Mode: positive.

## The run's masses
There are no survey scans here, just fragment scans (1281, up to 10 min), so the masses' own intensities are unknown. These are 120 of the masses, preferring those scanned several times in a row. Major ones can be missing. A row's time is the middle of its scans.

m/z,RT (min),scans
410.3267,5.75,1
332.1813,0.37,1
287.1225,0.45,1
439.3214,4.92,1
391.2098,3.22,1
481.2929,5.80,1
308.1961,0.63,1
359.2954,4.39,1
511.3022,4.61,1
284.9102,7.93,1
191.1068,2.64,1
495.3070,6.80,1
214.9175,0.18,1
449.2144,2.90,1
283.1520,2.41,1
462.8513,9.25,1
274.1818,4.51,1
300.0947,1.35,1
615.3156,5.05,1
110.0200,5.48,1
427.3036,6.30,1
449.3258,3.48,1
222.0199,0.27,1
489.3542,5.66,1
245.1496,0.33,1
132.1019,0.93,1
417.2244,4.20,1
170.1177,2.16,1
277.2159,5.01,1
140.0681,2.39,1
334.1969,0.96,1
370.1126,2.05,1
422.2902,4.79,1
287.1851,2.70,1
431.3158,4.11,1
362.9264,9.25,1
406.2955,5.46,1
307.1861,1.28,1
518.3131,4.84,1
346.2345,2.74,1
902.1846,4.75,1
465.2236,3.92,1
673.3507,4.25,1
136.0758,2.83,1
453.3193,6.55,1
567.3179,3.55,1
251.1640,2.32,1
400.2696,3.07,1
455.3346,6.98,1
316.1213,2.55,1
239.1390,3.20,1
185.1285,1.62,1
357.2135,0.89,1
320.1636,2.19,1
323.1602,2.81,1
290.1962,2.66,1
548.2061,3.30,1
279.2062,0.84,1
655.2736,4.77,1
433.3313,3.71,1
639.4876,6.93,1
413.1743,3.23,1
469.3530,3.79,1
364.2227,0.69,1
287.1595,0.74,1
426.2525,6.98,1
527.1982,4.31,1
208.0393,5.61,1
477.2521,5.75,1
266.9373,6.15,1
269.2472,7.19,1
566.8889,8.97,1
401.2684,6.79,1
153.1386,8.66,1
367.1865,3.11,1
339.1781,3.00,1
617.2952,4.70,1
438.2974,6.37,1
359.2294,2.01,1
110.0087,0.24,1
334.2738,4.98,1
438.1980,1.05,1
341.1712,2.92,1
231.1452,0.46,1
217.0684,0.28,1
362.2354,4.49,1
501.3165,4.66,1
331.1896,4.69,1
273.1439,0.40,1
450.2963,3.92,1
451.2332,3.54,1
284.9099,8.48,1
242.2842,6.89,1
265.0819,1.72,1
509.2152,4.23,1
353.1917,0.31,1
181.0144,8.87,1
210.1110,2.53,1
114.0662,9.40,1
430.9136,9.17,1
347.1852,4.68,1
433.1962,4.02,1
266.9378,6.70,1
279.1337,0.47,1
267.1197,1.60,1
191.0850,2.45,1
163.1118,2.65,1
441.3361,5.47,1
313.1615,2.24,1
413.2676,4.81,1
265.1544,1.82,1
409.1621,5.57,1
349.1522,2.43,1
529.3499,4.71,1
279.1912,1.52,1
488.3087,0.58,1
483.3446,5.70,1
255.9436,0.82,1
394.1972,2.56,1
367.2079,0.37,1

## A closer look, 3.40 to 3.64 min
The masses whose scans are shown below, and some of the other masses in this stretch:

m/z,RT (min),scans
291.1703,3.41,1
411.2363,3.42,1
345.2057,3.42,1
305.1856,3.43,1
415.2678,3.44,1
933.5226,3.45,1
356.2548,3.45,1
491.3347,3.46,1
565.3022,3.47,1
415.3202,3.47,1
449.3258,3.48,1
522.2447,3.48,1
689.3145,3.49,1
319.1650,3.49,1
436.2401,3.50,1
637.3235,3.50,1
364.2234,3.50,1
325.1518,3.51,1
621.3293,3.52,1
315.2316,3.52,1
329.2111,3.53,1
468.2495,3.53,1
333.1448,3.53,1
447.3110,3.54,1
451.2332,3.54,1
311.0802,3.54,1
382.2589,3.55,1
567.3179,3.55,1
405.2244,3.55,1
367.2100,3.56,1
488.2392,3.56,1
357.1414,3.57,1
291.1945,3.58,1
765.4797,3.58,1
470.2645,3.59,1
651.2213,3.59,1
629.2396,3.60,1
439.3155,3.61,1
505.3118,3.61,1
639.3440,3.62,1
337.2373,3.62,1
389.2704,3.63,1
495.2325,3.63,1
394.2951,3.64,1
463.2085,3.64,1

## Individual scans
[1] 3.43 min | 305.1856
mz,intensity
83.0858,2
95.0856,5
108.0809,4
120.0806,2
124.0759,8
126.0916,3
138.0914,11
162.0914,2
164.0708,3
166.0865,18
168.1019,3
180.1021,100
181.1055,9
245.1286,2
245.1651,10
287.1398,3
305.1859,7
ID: Ion formula C17H25N2O3+; adduct and structure open. Confidence 0.98.
Fragment ions:
- 95.0856 = C7H11+
- 108.0809 = C7H10N+
- 124.0759 = C7H10NO+
- 138.0914 = C8H12NO+
- 166.0865 = C9H12NO2+
- 180.1021 = C10H14NO2+
- 245.1651 = C15H21N2O+ loss of C2H4O2
- 305.1859 = precursor

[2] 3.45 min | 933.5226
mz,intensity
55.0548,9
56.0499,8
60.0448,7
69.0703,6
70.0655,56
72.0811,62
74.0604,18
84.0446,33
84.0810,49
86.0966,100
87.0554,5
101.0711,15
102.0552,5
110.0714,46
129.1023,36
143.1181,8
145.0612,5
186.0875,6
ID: Fragments with one fitting formula: 145.0612 C5H9N2O3+, 143.1181 C7H15N2O+, 129.1023 C6H13N2O+, 110.0714 C5H8N3+, 102.0552 C4H8NO2+, 101.0711 C4H9N2O+, 87.0554 C3H7N2O+, 86.0966 C5H12N+, 84.0810 C5H10N+, 84.0446 C4H6NO+, 74.0604 C3H8NO+, 72.0811 C4H10N+, 70.0655 C4H8N+, 69.0703 C5H9+, 60.0448 C2H6NO+, 56.0499 C3H6N+, 55.0548 C4H7+. Possible markers: 110.0714 (histidine immonium), 86.0966 (leucine or isoleucine immonium), 84.0810 (lysine or pipecolate immonium).

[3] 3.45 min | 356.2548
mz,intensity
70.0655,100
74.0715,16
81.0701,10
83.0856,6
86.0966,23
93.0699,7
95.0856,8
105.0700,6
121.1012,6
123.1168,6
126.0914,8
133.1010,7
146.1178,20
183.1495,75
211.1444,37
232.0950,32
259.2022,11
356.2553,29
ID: C18H34N3O4+; most likely C18H33N3O4 as [M+H]+. No structure assigned. Confidence 0.97.
Fragment ions:
- 70.0655 = C4H8N+
- 81.0701 = C6H9+
- 83.0856 = C6H11+
- 86.0966 = C5H12N+
- 93.0699 = C7H9+
- 95.0856 = C7H11+
- 105.0700 = C8H9+
- 121.1012 = C9H13+
- 123.1168 = C9H15+
- 126.0914 = C7H12NO+
- 133.1010 = C10H13+
- 146.1178 = C7H16NO2+
- 183.1495 = C10H19N2O+
- 211.1444 = C11H19N2O2+
- 259.2022 = C13H27N2O3+ loss of C5H7NO
- 356.2553 = precursor

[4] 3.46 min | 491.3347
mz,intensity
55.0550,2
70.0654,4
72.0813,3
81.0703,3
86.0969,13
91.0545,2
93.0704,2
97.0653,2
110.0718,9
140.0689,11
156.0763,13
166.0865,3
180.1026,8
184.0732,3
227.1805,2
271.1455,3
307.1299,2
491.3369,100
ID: Fragments with one fitting formula: 156.0763 C6H10N3O2+, 97.0653 C6H9O+, 93.0704 C7H9+, 91.0545 C7H7+, 86.0969 C5H12N+, 81.0703 C6H9+, 72.0813 C4H10N+, 70.0654 C4H8N+. Possible markers: 91.0545 (benzyl or tropylium), 70.0654 (proline immonium).

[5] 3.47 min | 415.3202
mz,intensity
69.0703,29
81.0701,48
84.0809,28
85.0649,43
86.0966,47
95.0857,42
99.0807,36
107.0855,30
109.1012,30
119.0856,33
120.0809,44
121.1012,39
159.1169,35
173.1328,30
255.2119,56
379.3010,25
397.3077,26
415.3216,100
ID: Fragments with one fitting formula: 173.1328 C13H17+, 159.1169 C12H15+, 121.1012 C9H13+, 120.0809 C8H10N+, 119.0856 C9H11+, 109.1012 C8H13+, 107.0855 C8H11+, 99.0807 C6H11O+, 95.0857 C7H11+, 86.0966 C5H12N+, 85.0649 C5H9O+, 84.0809 C5H10N+, 81.0701 C6H9+, 69.0703 C5H9+. Possible markers: 120.0809 (phenylalanine immonium), 86.0966 (leucine or isoleucine immonium), 84.0809 (lysine or pipecolate immonium).

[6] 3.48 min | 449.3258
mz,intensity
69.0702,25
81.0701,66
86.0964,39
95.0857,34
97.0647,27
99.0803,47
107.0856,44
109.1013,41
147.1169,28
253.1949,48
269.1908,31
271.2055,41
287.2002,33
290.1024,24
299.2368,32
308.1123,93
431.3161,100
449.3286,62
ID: Neutral losses: H2O to 431.3161. Fragments with one fitting formula: 147.1169 C11H15+, 109.1013 C8H13+, 107.0856 C8H11+, 99.0803 C6H11O+, 97.0647 C6H9O+, 95.0857 C7H11+, 86.0964 C5H12N+, 81.0701 C6H9+, 69.0702 C5H9+. Possible markers: 86.0964 (leucine or isoleucine immonium).

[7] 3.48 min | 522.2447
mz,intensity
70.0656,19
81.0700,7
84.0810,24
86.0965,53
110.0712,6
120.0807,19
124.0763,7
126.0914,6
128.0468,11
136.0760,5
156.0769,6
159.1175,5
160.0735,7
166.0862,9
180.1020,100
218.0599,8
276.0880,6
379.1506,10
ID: Tentative composition C25H36N3O9+. The call may need more than this one scan. Confidence 0.57.
Structure candidates for C25H35N3O9 [M+H]+, most likely first:
- O=C(CN1CCCC1C(=O)NC(Cc1ccccc1)C(=O)N1CCCC1C(=O)O)C(O)C(O)C(O)CO (in silico) 0.12
- none of these 0.88
Fragment ions:
- 70.0656 = C4H8N+
- 81.0700 = C6H9+
- 84.0810 = C5H10N+
- 86.0965 = C5H12N+
- 110.0712 = C5H8N3+
- 120.0807 = C8H10N+
- 124.0763 = C7H10NO+
- 126.0914 = C7H12NO+
- 136.0760 = C8H10NO+
- 156.0769 = C6H10N3O2+
- 159.1175 = C12H15+
- 166.0862 = C9H12NO2+
- 180.1020 = C10H14NO2+
- 218.0599 = C15H8NO+
- 379.1506 = C18H23N2O7+

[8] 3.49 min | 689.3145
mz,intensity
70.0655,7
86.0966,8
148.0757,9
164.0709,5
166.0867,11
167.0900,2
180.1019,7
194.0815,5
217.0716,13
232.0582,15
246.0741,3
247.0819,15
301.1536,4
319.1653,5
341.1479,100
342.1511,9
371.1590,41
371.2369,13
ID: Fragments with one fitting formula: 166.0867 C9H12NO2+, 86.0966 C5H12N+, 70.0655 C4H8N+.

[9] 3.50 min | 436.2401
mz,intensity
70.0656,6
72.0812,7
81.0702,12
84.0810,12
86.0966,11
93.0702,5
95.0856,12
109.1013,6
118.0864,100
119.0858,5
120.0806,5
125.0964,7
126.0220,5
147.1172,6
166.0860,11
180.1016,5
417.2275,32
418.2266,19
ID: Fragments with one fitting formula: 147.1172 C11H15+, 125.0964 C8H13O+, 118.0864 C5H12NO2+, 109.1013 C8H13+, 95.0856 C7H11+, 93.0702 C7H9+, 86.0966 C5H12N+, 84.0810 C5H10N+, 81.0702 C6H9+, 72.0812 C4H10N+, 70.0656 C4H8N+.

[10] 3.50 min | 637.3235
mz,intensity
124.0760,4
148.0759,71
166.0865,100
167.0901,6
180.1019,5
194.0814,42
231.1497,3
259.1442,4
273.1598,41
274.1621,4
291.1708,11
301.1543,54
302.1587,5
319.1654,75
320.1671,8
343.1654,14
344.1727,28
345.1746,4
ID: Tentative composition C34H45N4O8+. Confidence 0.51.
Fragment ions:
- 148.0759 = C9H10NO+
- 166.0865 = C9H12NO2+
- 180.1019 = C10H14NO2+
- 194.0814 = C10H12NO3+
- 259.1442 = C15H19N2O2+
- 273.1598 = C16H21N2O2+
- 291.1708 = C16H23N2O3+
- 301.1543 = C17H21N2O3+
- 319.1654 = C17H23N2O4+
- 343.1654 = C19H23N2O4+
- 344.1727 = C19H24N2O4+•

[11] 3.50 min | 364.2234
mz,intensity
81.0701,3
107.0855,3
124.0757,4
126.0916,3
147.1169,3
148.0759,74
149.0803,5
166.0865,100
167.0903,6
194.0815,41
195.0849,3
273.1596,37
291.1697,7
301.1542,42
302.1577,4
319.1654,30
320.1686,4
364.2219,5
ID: Neutral losses: C2H7N to 319.1654, C3H9NO2 to 273.1596. Formula candidates: C19H30N3O4+, score 0.69. Top candidate: [M+H]+ of C19H29N3O4. If C19H30N3O4+: assigned ions: 319.1654 C17H23N2O4+, 301.1542 C17H21N2O3+, 291.1697 C16H23N2O3+, 273.1596 C16H21N2O2+, 194.0815 C10H12NO3+, 166.0865 C9H12NO2+, 148.0759 C9H10NO+, 124.0757 C7H10NO+.

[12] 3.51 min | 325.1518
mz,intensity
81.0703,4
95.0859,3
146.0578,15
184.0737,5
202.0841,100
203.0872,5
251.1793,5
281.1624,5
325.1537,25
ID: C17H22N2NaO3+; most likely C17H22N2O3 as [M+Na]+. No structure assigned. Confidence 0.71.
Fragment ions:
- 146.0578 = C7H9NNaO+
- 202.0841 = C10H13NNaO2+
- 281.1624 = C16H22N2NaO+ loss of CO2
- 325.1537 = precursor

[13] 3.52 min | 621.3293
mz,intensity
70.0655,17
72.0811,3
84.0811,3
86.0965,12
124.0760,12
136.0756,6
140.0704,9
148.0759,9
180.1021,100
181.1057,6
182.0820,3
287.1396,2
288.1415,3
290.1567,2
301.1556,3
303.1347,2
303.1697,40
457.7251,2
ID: Fragments with one fitting formula: 140.0704 C7H10NO2+, 136.0756 C8H10NO+, 124.0760 C7H10NO+, 86.0965 C5H12N+, 70.0655 C4H8N+. Possible markers: 70.0655 (proline immonium).

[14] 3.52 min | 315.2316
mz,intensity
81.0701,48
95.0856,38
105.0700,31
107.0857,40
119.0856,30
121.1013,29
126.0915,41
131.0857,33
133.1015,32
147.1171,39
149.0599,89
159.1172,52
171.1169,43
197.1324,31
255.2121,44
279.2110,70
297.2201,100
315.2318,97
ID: Neutral losses: H2O to 297.2201, 2 H2O to 279.2110. Fragments with one fitting formula: 171.1169 C13H15+, 159.1172 C12H15+, 147.1171 C11H15+, 133.1015 C10H13+, 131.0857 C10H11+, 121.1013 C9H13+, 119.0856 C9H11+, 107.0857 C8H11+, 105.0700 C8H9+, 95.0856 C7H11+, 81.0701 C6H9+.

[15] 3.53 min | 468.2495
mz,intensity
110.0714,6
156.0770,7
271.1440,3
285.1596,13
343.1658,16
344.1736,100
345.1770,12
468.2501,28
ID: Tentative composition C26H34N3O5+. The call may need more than this one scan. Confidence 0.60.
Fragment ions:
- 110.0714 = C5H8N3+
- 156.0770 = C6H10N3O2+
- 285.1596 = C17H21N2O2+
- 343.1658 = C19H23N2O4+
- 344.1736 = C19H24N2O4+•
- 468.2501 = precursor

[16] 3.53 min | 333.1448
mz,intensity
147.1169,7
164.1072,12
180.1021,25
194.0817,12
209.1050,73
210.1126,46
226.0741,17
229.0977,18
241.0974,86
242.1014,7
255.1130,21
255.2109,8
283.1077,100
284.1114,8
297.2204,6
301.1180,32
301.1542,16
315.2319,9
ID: C17H21N2O5+; most likely C17H20N2O5 as [M+H]+. No structure assigned. Confidence 0.78.
Fragment ions:
- 147.1169 = C11H15+
- 164.1072 = C10H14NO+
- 180.1021 = C10H14NO2+
- 194.0817 = C10H12NO3+
- 209.1050 = C11H15NO3+•
- 210.1126 = C11H16NO3+
- 226.0741 = C13H10N2O2+•
- 229.0977 = C13H13N2O2+
- 241.0974 = C14H13N2O2+ loss of C3H8O3
- 255.1130 = C15H15N2O2+ loss of C2H6O3
- 283.1077 = C16H15N2O3+
- 301.1180 = C16H17N2O4+ loss of CH4O

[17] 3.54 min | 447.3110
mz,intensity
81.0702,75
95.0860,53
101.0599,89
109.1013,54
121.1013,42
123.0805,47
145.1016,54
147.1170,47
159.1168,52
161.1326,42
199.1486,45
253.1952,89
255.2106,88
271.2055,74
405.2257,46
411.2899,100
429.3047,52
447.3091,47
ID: Neutral losses: 2 H2O to 411.2899. Fragments with one fitting formula: 161.1326 C12H17+, 159.1168 C12H15+, 147.1170 C11H15+, 145.1016 C11H13+, 123.0805 C8H11O+, 121.1013 C9H13+, 109.1013 C8H13+, 101.0599 C5H9O2+, 95.0860 C7H11+, 81.0702 C6H9+.

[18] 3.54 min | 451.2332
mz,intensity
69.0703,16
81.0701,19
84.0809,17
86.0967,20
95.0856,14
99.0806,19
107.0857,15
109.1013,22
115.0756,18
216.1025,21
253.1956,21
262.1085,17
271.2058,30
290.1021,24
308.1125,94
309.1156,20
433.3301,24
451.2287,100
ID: Fragments with one fitting formula: 115.0756 C6H11O2+, 109.1013 C8H13+, 107.0857 C8H11+, 99.0806 C6H11O+, 95.0856 C7H11+, 86.0967 C5H12N+, 84.0809 C5H10N+, 81.0701 C6H9+, 69.0703 C5H9+. Possible markers: 86.0967 (leucine or isoleucine immonium), 84.0809 (lysine or pipecolate immonium).

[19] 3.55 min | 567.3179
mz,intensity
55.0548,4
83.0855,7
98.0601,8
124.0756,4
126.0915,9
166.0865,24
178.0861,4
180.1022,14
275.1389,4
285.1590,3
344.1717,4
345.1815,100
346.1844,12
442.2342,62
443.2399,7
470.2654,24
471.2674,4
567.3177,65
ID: Fragments with one fitting formula: 126.0915 C7H12NO+, 98.0601 C5H8NO+, 83.0855 C6H11+. Formula candidates: C31H43N4O6+, score 0.10.

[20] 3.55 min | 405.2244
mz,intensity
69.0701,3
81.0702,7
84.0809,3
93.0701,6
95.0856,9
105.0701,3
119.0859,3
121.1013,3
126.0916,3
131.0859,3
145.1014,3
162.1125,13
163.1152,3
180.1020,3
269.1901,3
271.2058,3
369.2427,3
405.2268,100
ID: Fragments with one fitting formula: 162.1125 C7H16NO3+, 145.1014 C11H13+, 131.0859 C10H11+, 126.0916 C7H12NO+, 121.1013 C9H13+, 119.0859 C9H11+, 105.0701 C8H9+, 95.0856 C7H11+, 93.0701 C7H9+, 84.0809 C5H10N+, 81.0702 C6H9+, 69.0701 C5H9+. Possible markers: 84.0809 (lysine or pipecolate immonium). Formula candidates: C19H37N2O3S2+, score 0.15.

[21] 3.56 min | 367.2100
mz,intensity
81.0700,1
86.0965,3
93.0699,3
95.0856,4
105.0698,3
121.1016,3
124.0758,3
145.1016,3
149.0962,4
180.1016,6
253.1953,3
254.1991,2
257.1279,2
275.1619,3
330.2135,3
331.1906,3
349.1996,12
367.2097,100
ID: Neutral losses: H2O to 349.1996. Fragments with one fitting formula: 149.0962 C10H13O+, 145.1016 C11H13+, 124.0758 C7H10NO+, 121.1016 C9H13+, 105.0698 C8H9+, 95.0856 C7H11+, 93.0699 C7H9+, 86.0965 C5H12N+, 81.0700 C6H9+. Possible markers: 86.0965 (leucine or isoleucine immonium). Formula candidates: C19H28N4NaO2+, score 0.13.

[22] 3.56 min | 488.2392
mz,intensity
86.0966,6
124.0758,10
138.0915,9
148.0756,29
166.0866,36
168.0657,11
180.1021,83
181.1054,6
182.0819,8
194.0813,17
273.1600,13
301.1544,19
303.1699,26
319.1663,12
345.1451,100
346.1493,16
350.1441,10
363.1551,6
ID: Formula candidates: C25H34N3O7+, score 0.74. Top candidate: [M+H]+ of C25H33N3O7. If C25H34N3O7+: fragments: 363.1551 C18H23N2O6+, 345.1451 C18H21N2O5+, 319.1663 C17H23N2O4+, 303.1699 C17H23N2O3+, 301.1544 C17H21N2O3+, 273.1600 C16H21N2O2+, 194.0813 C10H12NO3+, 182.0819 C9H12NO3+, 180.1021 C10H14NO2+, 168.0657 C8H10NO3+, 166.0866 C9H12NO2+, 148.0756 C9H10NO+, 138.0915 C8H12NO+, 124.0758 C7H10NO+, 86.0966 C5H12N+.

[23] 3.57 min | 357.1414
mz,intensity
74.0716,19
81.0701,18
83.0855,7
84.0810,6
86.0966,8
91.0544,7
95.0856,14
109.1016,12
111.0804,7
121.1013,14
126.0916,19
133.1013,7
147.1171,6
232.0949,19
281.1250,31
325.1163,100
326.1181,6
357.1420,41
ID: Neutral losses: CH4O to 325.1163. Fragments with one fitting formula: 147.1171 C11H15+, 133.1013 C10H13+, 126.0916 C7H12NO+, 121.1013 C9H13+, 111.0804 C7H11O+, 109.1016 C8H13+, 95.0856 C7H11+, 91.0544 C7H7+, 86.0966 C5H12N+, 84.0810 C5H10N+, 83.0855 C6H11+, 81.0701 C6H9+, 74.0716 C2H8N3+.

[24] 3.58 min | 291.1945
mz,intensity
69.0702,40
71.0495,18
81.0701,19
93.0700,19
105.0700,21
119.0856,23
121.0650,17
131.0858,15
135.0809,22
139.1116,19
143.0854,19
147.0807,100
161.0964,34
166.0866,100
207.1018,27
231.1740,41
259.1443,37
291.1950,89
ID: Tentative composition C18H27O3+. Confidence 0.54.
Structure candidates for C18H28O4 [M+H-H2O]+, most likely first:
- CCCCCC(O)C=CC1=C(CCCCC(=O)O)CCC1=O 0.10
- CCCCCC1C=CC(=O)C1C=CC(O)CCCCC(=O)O 0.06
- CCCCCC(O)C=CC1=C(CCCCC(=O)O)C(=O)CC1 0.04
- none of these 0.80
Fragment ions:
- 69.0702 = C5H9+
- 71.0495 = C4H7O+
- 81.0701 = C6H9+
- 93.0700 = C7H9+
- 105.0700 = C8H9+
- 119.0856 = C9H11+
- 121.0650 = C8H9O+
- 131.0858 = C10H11+
- 135.0809 = C9H11O+
- 139.1116 = C9H15O+
- 143.0854 = C11H11+
- 147.0807 = C10H11O+
- 161.0964 = C11H13O+
- 207.1018 = C12H15O3+ loss of C6H12
- 231.1740 = C16H23O+ loss of C2H4O2
- 291.1950 = precursor

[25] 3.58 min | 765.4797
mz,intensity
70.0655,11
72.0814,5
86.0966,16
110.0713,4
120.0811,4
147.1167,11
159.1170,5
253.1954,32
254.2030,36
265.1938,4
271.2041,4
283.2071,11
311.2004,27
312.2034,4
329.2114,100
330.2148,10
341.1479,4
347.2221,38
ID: Fragments with one fitting formula: 147.1167 C11H15+, 86.0966 C5H12N+, 72.0814 C4H10N+, 70.0655 C4H8N+. Possible markers: 86.0966 (leucine or isoleucine immonium).

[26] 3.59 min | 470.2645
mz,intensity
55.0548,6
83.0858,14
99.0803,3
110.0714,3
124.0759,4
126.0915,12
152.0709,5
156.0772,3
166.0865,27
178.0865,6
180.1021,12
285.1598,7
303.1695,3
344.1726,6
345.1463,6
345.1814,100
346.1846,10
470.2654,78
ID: Tentative composition C26H36N3O5+. May be an in-source fragment. Confidence 0.82.
Fragment ions:
- 55.0548 = C4H7+
- 83.0858 = C6H11+
- 126.0915 = C7H12NO+
- 152.0709 = C8H10NO2+
- 166.0865 = C9H12NO2+
- 178.0865 = C10H12NO2+
- 180.1021 = C10H14NO2+
- 285.1598 = C17H21N2O2+
- 345.1814 = C19H25N2O4+
- 470.2654 = precursor

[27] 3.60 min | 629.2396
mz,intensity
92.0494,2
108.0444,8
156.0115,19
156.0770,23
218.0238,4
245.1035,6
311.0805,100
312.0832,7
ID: Fragments with one fitting formula: 156.0770 C6H10N3O2+, 108.0444 C6H6NO+.

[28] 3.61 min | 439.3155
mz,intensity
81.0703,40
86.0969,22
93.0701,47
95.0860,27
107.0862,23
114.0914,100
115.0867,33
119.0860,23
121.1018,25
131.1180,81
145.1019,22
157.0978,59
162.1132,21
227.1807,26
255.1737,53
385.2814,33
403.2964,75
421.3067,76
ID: C24H43N2O5+; most likely C24H42N2O5 as [M+H]+. No structure assigned. Confidence 0.85.
Fragment ions:
- 81.0703 = C6H9+
- 86.0969 = C5H12N+
- 93.0701 = C7H9+
- 95.0860 = C7H11+
- 107.0862 = C8H11+
- 114.0914 = C6H12NO+
- 115.0867 = C5H11N2O+
- 119.0860 = C9H11+
- 121.1018 = C9H13+
- 131.1180 = C6H15N2O+
- 145.1019 = C11H13+
- 157.0978 = C7H13N2O2+
- 162.1132 = C7H16NO3+
- 403.2964 = C24H39N2O3+ loss of 2 H2O
- 421.3067 = C24H41N2O4+ loss of H2O

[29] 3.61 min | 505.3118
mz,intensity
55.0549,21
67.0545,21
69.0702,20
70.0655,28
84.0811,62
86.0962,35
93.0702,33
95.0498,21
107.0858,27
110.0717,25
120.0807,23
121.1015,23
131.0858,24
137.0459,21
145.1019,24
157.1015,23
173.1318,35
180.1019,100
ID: Fragments with one fitting formula: 157.1015 C12H13+, 137.0459 C5H5N4O+, 131.0858 C10H11+, 121.1015 C9H13+, 120.0807 C8H10N+, 107.0858 C8H11+, 95.0498 C6H7O+, 93.0702 C7H9+, 86.0962 C5H12N+, 84.0811 C5H10N+, 70.0655 C4H8N+, 69.0702 C5H9+, 67.0545 C5H7+, 55.0549 C4H7+. Possible markers: 120.0807 (phenylalanine immonium), 86.0962 (leucine or isoleucine immonium), 84.0811 (lysine or pipecolate immonium).

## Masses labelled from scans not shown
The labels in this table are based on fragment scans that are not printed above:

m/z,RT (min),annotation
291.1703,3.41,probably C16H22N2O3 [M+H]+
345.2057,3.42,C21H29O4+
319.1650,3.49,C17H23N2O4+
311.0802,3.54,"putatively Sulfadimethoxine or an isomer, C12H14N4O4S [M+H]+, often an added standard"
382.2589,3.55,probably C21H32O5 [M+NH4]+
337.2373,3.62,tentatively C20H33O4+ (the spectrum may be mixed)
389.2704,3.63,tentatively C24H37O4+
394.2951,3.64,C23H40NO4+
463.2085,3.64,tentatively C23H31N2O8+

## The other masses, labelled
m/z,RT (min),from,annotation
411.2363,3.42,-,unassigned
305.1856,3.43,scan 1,C17H25N2O3+
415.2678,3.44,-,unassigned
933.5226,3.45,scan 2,unassigned
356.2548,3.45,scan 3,probably C18H33N3O4 [M+H]+
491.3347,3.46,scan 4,unassigned
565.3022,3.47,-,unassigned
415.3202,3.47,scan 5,unassigned
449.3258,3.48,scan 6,unassigned
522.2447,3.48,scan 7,tentatively C25H36N3O9+
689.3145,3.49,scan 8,unassigned
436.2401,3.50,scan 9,unassigned
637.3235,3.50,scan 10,tentatively C34H45N4O8+
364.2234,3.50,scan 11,unassigned
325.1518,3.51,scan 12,probably C17H22N2O3 [M+Na]+
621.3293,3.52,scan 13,unassigned
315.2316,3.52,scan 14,unassigned
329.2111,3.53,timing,probably [M+H-2H2O]+ of the molecule that gives 382.2589 (C21H32O5)
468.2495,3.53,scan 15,tentatively C26H34N3O5+
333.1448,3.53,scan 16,probably C17H20N2O5 [M+H]+
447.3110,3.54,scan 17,unassigned
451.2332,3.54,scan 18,unassigned
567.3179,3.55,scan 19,unassigned
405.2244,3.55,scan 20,unassigned
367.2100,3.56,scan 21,unassigned
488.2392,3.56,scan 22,unassigned
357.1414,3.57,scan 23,unassigned
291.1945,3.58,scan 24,tentatively C18H27O3+
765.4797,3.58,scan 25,unassigned
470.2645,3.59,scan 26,tentatively C26H36N3O5+
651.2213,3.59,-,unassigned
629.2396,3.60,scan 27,unassigned
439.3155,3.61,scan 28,probably C24H42N2O5 [M+H]+
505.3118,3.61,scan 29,unassigned
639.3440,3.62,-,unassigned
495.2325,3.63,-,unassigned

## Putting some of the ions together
- At 3.55 min, 2 masses probably come from one molecule, C21H32O5: 382.2589 [M+NH4]+ and 329.2111 [M+H-2H2O]+.